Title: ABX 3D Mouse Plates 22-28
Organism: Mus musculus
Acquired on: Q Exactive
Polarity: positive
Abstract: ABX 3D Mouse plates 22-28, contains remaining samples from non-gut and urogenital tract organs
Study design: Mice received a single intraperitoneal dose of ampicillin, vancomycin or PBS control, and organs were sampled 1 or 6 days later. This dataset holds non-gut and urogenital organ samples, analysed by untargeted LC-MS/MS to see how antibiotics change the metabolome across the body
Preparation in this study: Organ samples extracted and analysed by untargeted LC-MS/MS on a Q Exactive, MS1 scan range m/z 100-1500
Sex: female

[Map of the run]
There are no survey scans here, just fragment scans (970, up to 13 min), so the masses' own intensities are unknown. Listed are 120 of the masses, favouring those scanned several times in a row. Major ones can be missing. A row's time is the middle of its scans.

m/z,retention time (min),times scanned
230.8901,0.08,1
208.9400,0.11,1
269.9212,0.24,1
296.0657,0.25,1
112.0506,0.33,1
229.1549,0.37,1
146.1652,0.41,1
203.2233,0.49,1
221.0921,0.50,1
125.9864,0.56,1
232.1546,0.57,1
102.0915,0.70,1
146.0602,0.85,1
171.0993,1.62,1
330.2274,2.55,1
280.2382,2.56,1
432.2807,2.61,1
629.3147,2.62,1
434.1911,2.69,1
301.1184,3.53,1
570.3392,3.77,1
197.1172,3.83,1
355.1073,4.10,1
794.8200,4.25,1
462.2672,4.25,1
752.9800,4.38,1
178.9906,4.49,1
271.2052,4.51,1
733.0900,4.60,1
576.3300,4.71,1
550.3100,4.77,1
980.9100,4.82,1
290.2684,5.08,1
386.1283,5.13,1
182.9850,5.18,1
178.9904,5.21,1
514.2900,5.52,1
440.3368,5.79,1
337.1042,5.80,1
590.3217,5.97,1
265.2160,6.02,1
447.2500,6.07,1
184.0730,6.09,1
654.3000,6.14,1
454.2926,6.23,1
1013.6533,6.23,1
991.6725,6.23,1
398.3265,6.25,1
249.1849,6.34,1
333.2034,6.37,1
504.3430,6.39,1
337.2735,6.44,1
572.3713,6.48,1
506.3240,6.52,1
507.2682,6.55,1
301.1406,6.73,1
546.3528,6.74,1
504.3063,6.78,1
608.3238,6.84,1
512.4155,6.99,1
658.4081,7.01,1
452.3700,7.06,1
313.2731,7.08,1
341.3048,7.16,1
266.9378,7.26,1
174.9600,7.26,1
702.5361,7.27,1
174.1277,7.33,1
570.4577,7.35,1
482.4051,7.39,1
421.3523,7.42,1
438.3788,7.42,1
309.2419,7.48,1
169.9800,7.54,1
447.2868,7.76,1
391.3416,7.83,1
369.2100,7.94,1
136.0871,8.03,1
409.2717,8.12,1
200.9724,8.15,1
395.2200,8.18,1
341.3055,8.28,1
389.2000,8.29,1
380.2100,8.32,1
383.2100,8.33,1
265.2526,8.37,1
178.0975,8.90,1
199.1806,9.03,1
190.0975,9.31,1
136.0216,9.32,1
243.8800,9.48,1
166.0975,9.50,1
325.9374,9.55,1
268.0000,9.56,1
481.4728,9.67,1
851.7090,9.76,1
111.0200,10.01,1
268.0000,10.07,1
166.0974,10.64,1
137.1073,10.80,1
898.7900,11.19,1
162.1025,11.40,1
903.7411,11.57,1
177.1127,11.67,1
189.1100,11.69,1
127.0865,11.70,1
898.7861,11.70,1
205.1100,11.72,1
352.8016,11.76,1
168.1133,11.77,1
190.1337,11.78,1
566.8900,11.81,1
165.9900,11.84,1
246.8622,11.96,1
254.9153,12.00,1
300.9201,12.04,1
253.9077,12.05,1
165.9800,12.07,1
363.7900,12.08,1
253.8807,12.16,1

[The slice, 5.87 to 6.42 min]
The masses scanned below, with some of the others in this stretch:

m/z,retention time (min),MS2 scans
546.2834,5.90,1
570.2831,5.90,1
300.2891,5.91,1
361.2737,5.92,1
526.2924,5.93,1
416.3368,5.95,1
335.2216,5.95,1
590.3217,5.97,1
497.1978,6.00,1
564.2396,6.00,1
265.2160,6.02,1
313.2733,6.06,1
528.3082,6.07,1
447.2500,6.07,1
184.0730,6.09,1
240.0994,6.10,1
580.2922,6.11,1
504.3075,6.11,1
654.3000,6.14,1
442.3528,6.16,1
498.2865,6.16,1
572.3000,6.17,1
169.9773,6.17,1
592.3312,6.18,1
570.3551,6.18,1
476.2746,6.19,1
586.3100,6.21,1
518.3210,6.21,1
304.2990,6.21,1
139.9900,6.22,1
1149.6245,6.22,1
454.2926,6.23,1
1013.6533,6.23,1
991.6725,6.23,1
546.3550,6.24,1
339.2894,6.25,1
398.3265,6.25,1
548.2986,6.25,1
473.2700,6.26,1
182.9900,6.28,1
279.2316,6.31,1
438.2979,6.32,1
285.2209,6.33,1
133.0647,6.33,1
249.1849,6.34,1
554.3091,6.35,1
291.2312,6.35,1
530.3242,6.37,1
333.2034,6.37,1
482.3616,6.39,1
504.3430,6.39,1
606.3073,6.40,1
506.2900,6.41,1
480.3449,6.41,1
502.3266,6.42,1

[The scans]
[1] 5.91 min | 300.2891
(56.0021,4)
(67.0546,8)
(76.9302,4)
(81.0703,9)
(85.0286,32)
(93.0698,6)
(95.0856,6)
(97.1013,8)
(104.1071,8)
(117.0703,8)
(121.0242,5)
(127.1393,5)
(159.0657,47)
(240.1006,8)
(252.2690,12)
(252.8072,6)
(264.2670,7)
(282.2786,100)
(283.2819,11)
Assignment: Ion C18H38NO2+, likely [M+H]+ of C18H37NO2; structure open. Confidence 0.95.

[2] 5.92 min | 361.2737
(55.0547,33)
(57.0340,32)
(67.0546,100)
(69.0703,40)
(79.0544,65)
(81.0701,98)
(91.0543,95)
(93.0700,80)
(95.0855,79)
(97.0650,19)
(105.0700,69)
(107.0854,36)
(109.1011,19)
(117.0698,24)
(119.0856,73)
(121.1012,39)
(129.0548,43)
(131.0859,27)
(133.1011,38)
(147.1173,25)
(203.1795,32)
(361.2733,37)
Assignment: Ion formula C23H37O3+; adduct and structure open. Confidence 1.00.

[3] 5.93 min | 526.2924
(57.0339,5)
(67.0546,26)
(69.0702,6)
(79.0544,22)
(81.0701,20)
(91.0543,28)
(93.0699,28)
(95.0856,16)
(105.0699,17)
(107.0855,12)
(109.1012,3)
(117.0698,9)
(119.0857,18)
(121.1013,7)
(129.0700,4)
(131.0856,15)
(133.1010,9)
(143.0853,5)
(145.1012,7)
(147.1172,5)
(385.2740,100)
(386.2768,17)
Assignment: Lipid: LPE 22:6 (C27H44NO7P, [M+H]+).

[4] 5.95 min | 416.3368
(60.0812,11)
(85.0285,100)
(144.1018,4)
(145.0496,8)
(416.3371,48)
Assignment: Lipid: CAR 16:0;O (C23H45NO5, [M+H]+).

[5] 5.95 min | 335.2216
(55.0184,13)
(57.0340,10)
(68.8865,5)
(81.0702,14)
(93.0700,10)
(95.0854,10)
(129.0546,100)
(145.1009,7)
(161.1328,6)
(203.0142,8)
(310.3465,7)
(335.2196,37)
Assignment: Tentative composition C20H31O4+. Confidence 0.62.
Ranked candidates for C20H30O4 [M+H]+:
- 0.36 [2-hydroxy-3-(4-octylphenoxy)propyl] prop-2-enoate, C=CC(=O)OCC(O)COc1ccc(CCCCCCCC)cc1
- 0.64 not listed

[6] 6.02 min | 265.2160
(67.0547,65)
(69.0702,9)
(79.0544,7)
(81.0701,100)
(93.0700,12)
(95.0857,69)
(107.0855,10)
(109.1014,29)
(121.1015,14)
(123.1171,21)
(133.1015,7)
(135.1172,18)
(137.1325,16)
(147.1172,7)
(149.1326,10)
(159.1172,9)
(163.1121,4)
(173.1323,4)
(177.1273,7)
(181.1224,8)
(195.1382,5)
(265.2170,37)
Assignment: Ion formula C17H29O2+; adduct and structure open. Confidence 1.00.

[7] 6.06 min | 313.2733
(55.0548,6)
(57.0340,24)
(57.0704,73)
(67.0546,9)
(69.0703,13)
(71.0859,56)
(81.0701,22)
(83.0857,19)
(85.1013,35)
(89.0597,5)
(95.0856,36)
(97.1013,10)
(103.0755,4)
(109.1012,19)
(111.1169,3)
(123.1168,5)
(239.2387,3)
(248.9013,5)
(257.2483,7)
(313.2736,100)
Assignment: Ion formula C19H37O3+; adduct and structure open. Confidence 1.00.

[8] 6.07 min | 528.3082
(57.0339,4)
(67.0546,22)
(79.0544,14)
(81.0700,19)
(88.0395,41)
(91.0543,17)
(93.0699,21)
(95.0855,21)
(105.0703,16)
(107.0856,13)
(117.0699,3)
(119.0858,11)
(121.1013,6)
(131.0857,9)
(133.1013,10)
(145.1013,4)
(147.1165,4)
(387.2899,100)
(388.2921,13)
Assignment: lysophosphatidylethanolamine; LPE 22:5; C27H46NO7P; [M+H]+.

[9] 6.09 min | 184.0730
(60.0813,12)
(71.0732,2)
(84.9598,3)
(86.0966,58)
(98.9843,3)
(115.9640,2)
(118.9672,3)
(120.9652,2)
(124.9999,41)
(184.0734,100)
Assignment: Ion formula C5H15NO4P+; adduct and structure open. Confidence 1.00.

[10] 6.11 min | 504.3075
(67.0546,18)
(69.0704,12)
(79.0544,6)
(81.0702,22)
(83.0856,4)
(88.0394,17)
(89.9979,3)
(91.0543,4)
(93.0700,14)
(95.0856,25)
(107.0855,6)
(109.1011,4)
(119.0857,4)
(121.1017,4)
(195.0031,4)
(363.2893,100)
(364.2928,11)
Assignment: Lipid: LPE 20:3 (C25H46NO7P, [M+H]+).

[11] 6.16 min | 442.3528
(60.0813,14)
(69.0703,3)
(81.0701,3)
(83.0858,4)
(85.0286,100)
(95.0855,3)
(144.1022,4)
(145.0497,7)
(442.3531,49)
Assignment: acylcarnitine; CAR 18:1;O; C25H47NO5; [M+H]+.

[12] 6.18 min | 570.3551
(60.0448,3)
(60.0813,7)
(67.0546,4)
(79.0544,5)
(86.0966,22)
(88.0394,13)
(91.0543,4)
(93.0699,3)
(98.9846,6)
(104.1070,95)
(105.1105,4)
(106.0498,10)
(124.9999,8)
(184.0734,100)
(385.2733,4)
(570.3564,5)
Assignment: Level 3: LPC 22:5 | C30H52NO7P | [M+H]+. Double-bond position and branching are not determined.

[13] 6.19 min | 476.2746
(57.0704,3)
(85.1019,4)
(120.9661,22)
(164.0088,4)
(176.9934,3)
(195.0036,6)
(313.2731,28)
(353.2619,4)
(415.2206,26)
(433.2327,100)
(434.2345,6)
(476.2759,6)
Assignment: LPE 16:0, C21H44NO7P, [M+Na]+ (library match).

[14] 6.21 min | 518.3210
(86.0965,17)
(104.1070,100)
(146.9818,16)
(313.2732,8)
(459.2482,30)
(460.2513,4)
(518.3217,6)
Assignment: LPC 16:0, C24H50NO7P, [M+Na]+ (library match).

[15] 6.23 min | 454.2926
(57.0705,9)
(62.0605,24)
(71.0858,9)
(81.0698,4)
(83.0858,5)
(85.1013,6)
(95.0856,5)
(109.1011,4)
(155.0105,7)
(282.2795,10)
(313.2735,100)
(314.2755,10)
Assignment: Elutes with scan 13, and together they fit one molecule, C21H44NO7P, as [M+Na]+ there and [M+H]+ here. Fragments are those of a lysophosphatidylethanolamine. Mass fits LPE 16:0, C21H44NO7P, as [M+H]+. The spectrum gives chain length, not branching or attachment site.

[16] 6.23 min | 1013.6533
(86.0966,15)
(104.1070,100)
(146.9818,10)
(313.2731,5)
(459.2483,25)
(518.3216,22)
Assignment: Elutes with scan 14, and the two masses fit one molecule, C24H50NO7P, as [M+Na]+ there and [2M+Na]+ here. That would make the ion C48H100N2NaO14P2+.

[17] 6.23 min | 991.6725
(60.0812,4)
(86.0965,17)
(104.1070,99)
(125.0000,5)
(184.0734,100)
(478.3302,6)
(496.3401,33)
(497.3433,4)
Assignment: Appears at about the same time as scan 14, and the two masses fit one molecule, C24H50NO7P, as [M+Na]+ there and [2M+H]+ here. The ion is then C48H101N2O14P2+.

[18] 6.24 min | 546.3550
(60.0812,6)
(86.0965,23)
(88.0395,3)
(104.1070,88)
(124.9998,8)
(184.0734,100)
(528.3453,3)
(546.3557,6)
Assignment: Lipid: LPC 20:3 (C28H52NO7P, [M+H]+).

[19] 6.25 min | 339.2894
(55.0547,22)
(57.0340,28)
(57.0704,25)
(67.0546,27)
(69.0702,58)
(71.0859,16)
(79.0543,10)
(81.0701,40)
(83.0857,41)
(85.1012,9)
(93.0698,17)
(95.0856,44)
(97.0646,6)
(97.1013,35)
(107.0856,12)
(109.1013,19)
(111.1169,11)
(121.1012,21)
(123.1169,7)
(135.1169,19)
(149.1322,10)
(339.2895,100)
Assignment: Ion C21H39O3+, likely [M+H-H2O]+ of C21H40O4; structure open. Confidence 0.98. Class: Glycerolipids.

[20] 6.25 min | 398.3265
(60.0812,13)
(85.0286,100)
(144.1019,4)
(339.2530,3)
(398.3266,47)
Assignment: Level 3: CAR 16:1 | C23H43NO4 | [M+H]+.

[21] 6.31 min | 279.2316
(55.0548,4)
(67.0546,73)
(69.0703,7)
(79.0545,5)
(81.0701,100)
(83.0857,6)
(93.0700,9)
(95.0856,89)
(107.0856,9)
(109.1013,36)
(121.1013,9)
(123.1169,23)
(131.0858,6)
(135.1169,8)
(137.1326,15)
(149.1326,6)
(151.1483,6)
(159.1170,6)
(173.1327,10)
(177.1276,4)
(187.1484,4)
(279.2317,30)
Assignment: Ion formula C18H31O2+; adduct and structure open. Confidence 1.00. Class: Fatty Acyls.

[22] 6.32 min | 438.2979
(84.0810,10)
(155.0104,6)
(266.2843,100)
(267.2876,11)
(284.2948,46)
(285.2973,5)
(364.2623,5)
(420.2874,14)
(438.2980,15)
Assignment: [M+H]+ of LPE O-16:1, C21H44NO6P; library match, given at the level the spectrum supports.

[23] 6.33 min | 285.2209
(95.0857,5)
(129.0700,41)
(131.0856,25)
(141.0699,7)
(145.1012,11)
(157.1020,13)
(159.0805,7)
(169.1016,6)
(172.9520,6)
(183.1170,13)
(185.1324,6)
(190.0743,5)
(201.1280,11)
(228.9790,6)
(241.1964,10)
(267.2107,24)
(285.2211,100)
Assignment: Ion formula C20H29O+; adduct and structure open. Confidence 0.99.

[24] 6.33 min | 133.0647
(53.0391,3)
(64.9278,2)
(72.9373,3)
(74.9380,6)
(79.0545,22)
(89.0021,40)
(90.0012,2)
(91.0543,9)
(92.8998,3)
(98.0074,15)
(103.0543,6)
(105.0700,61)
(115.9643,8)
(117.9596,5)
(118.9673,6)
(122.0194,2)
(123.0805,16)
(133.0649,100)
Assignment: Ion formula C9H9O+; adduct and structure open. Confidence 1.00. Class: Benzene and substituted derivatives.

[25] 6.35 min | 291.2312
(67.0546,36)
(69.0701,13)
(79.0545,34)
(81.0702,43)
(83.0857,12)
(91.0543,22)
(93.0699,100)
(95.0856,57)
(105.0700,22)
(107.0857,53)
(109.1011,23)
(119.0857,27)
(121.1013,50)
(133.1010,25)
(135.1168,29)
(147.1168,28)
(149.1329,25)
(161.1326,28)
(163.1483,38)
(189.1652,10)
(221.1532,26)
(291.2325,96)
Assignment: Ion formula C19H31O2+; adduct and structure open. Confidence 1.00.

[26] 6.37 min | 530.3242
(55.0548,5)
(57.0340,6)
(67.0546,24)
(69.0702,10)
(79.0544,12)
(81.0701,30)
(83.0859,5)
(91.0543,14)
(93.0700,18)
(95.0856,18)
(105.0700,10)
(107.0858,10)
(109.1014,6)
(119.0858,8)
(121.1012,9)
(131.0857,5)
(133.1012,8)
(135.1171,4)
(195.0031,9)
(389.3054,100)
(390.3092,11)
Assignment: Lipid: LPE 22:4 (C27H48NO7P, [M+H]+). Double-bond position and branching are not determined.

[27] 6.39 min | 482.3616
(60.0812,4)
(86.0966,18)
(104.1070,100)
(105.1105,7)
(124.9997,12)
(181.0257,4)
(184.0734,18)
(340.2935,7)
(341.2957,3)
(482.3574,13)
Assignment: C24H52NO6P, seen as [M+H]+: LPC O-16:0.

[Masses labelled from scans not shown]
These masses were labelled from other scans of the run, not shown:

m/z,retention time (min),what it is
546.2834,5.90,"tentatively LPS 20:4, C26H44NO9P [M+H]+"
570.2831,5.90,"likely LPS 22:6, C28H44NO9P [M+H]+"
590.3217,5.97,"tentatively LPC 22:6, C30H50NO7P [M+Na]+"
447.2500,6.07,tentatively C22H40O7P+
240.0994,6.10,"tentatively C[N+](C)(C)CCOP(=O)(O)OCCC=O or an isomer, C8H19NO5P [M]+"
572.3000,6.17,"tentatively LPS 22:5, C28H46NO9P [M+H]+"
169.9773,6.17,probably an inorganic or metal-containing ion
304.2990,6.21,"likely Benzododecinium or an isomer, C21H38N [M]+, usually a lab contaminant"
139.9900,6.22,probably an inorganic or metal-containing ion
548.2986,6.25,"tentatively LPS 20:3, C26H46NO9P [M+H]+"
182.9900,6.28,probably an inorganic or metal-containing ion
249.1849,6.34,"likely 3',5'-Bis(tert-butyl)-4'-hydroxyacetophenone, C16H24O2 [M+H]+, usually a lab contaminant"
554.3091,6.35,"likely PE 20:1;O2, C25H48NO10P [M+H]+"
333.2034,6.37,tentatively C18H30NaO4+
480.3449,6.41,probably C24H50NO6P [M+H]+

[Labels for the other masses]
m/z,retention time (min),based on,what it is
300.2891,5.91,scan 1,probably C18H37NO2 [M+H]+
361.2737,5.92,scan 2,C23H37O3+
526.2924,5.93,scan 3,"LPE 22:6, C27H44NO7P [M+H]+"
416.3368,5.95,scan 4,"CAR 16:0;O, C23H45NO5 [M+H]+"
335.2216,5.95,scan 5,tentatively C20H31O4+
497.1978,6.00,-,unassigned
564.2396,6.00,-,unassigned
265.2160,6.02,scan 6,C17H29O2+
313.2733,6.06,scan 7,C19H37O3+
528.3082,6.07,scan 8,"LPE 22:5, C27H46NO7P [M+H]+"
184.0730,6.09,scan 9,C5H15NO4P+
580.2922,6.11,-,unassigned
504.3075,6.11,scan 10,"LPE 20:3, C25H46NO7P [M+H]+"
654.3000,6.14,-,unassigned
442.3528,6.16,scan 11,"CAR 18:1;O, C25H47NO5 [M+H]+"
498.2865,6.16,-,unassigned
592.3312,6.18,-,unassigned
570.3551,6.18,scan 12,"LPC 22:5, C30H52NO7P [M+H]+"
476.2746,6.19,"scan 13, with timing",probably [M+Na]+ of the molecule that gives 454.2926 (LPE 16:0)
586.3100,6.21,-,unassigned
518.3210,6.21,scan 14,"putatively LPC 16:0, C24H50NO7P [M+Na]+"
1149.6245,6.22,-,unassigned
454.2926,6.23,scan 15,"LPE 16:0, C21H44NO7P [M+H]+"
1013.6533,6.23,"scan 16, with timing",probably [2M+Na]+ of the molecule that gives 518.3210 (putatively LPC 16:0)
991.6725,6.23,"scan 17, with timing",probably [2M+H]+ of the molecule that gives 518.3210 (putatively LPC 16:0)
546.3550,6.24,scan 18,"LPC 20:3, C28H52NO7P [M+H]+"
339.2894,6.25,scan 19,probably C21H40O4 [M+H-H2O]+
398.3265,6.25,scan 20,"CAR 16:1, C23H43NO4 [M+H]+"
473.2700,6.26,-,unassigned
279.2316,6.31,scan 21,C18H31O2+
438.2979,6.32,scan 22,"putatively LPE O-16:1, C21H44NO6P [M+H]+"
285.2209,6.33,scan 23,C20H29O+
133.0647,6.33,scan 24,C9H9O+
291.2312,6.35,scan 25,C19H31O2+
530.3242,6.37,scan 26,"LPE 22:4, C27H48NO7P [M+H]+"
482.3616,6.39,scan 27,"putatively LPC O-16:0, C24H52NO6P [M+H]+"
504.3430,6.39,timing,probably [M+Na]+ of the molecule that gives 482.3616 (putatively LPC O-16:0)
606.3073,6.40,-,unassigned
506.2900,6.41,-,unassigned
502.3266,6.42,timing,probably [M+Na]+ of the molecule that gives 480.3449 (C24H50NO6P)

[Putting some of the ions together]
- At 6.21 min, 3 masses probably come from one molecule, putatively LPC 16:0 (C24H50NO7P): 518.3210 [M+Na]+, 991.6725 [2M+H]+ and 1013.6533 [2M+Na]+.
- At 6.23 min, 2 masses probably come from one molecule, LPE 16:0 (C21H44NO7P): 454.2926 [M+H]+ and 476.2746 [M+Na]+.
- At 6.39 min, 2 masses probably come from one molecule, putatively LPC O-16:0 (C24H52NO6P): 482.3616 [M+H]+ and 504.3430 [M+Na]+.
- At 6.41 min, 2 masses probably come from one molecule, C24H50NO6P: 480.3449 [M+H]+ and 502.3266 [M+Na]+.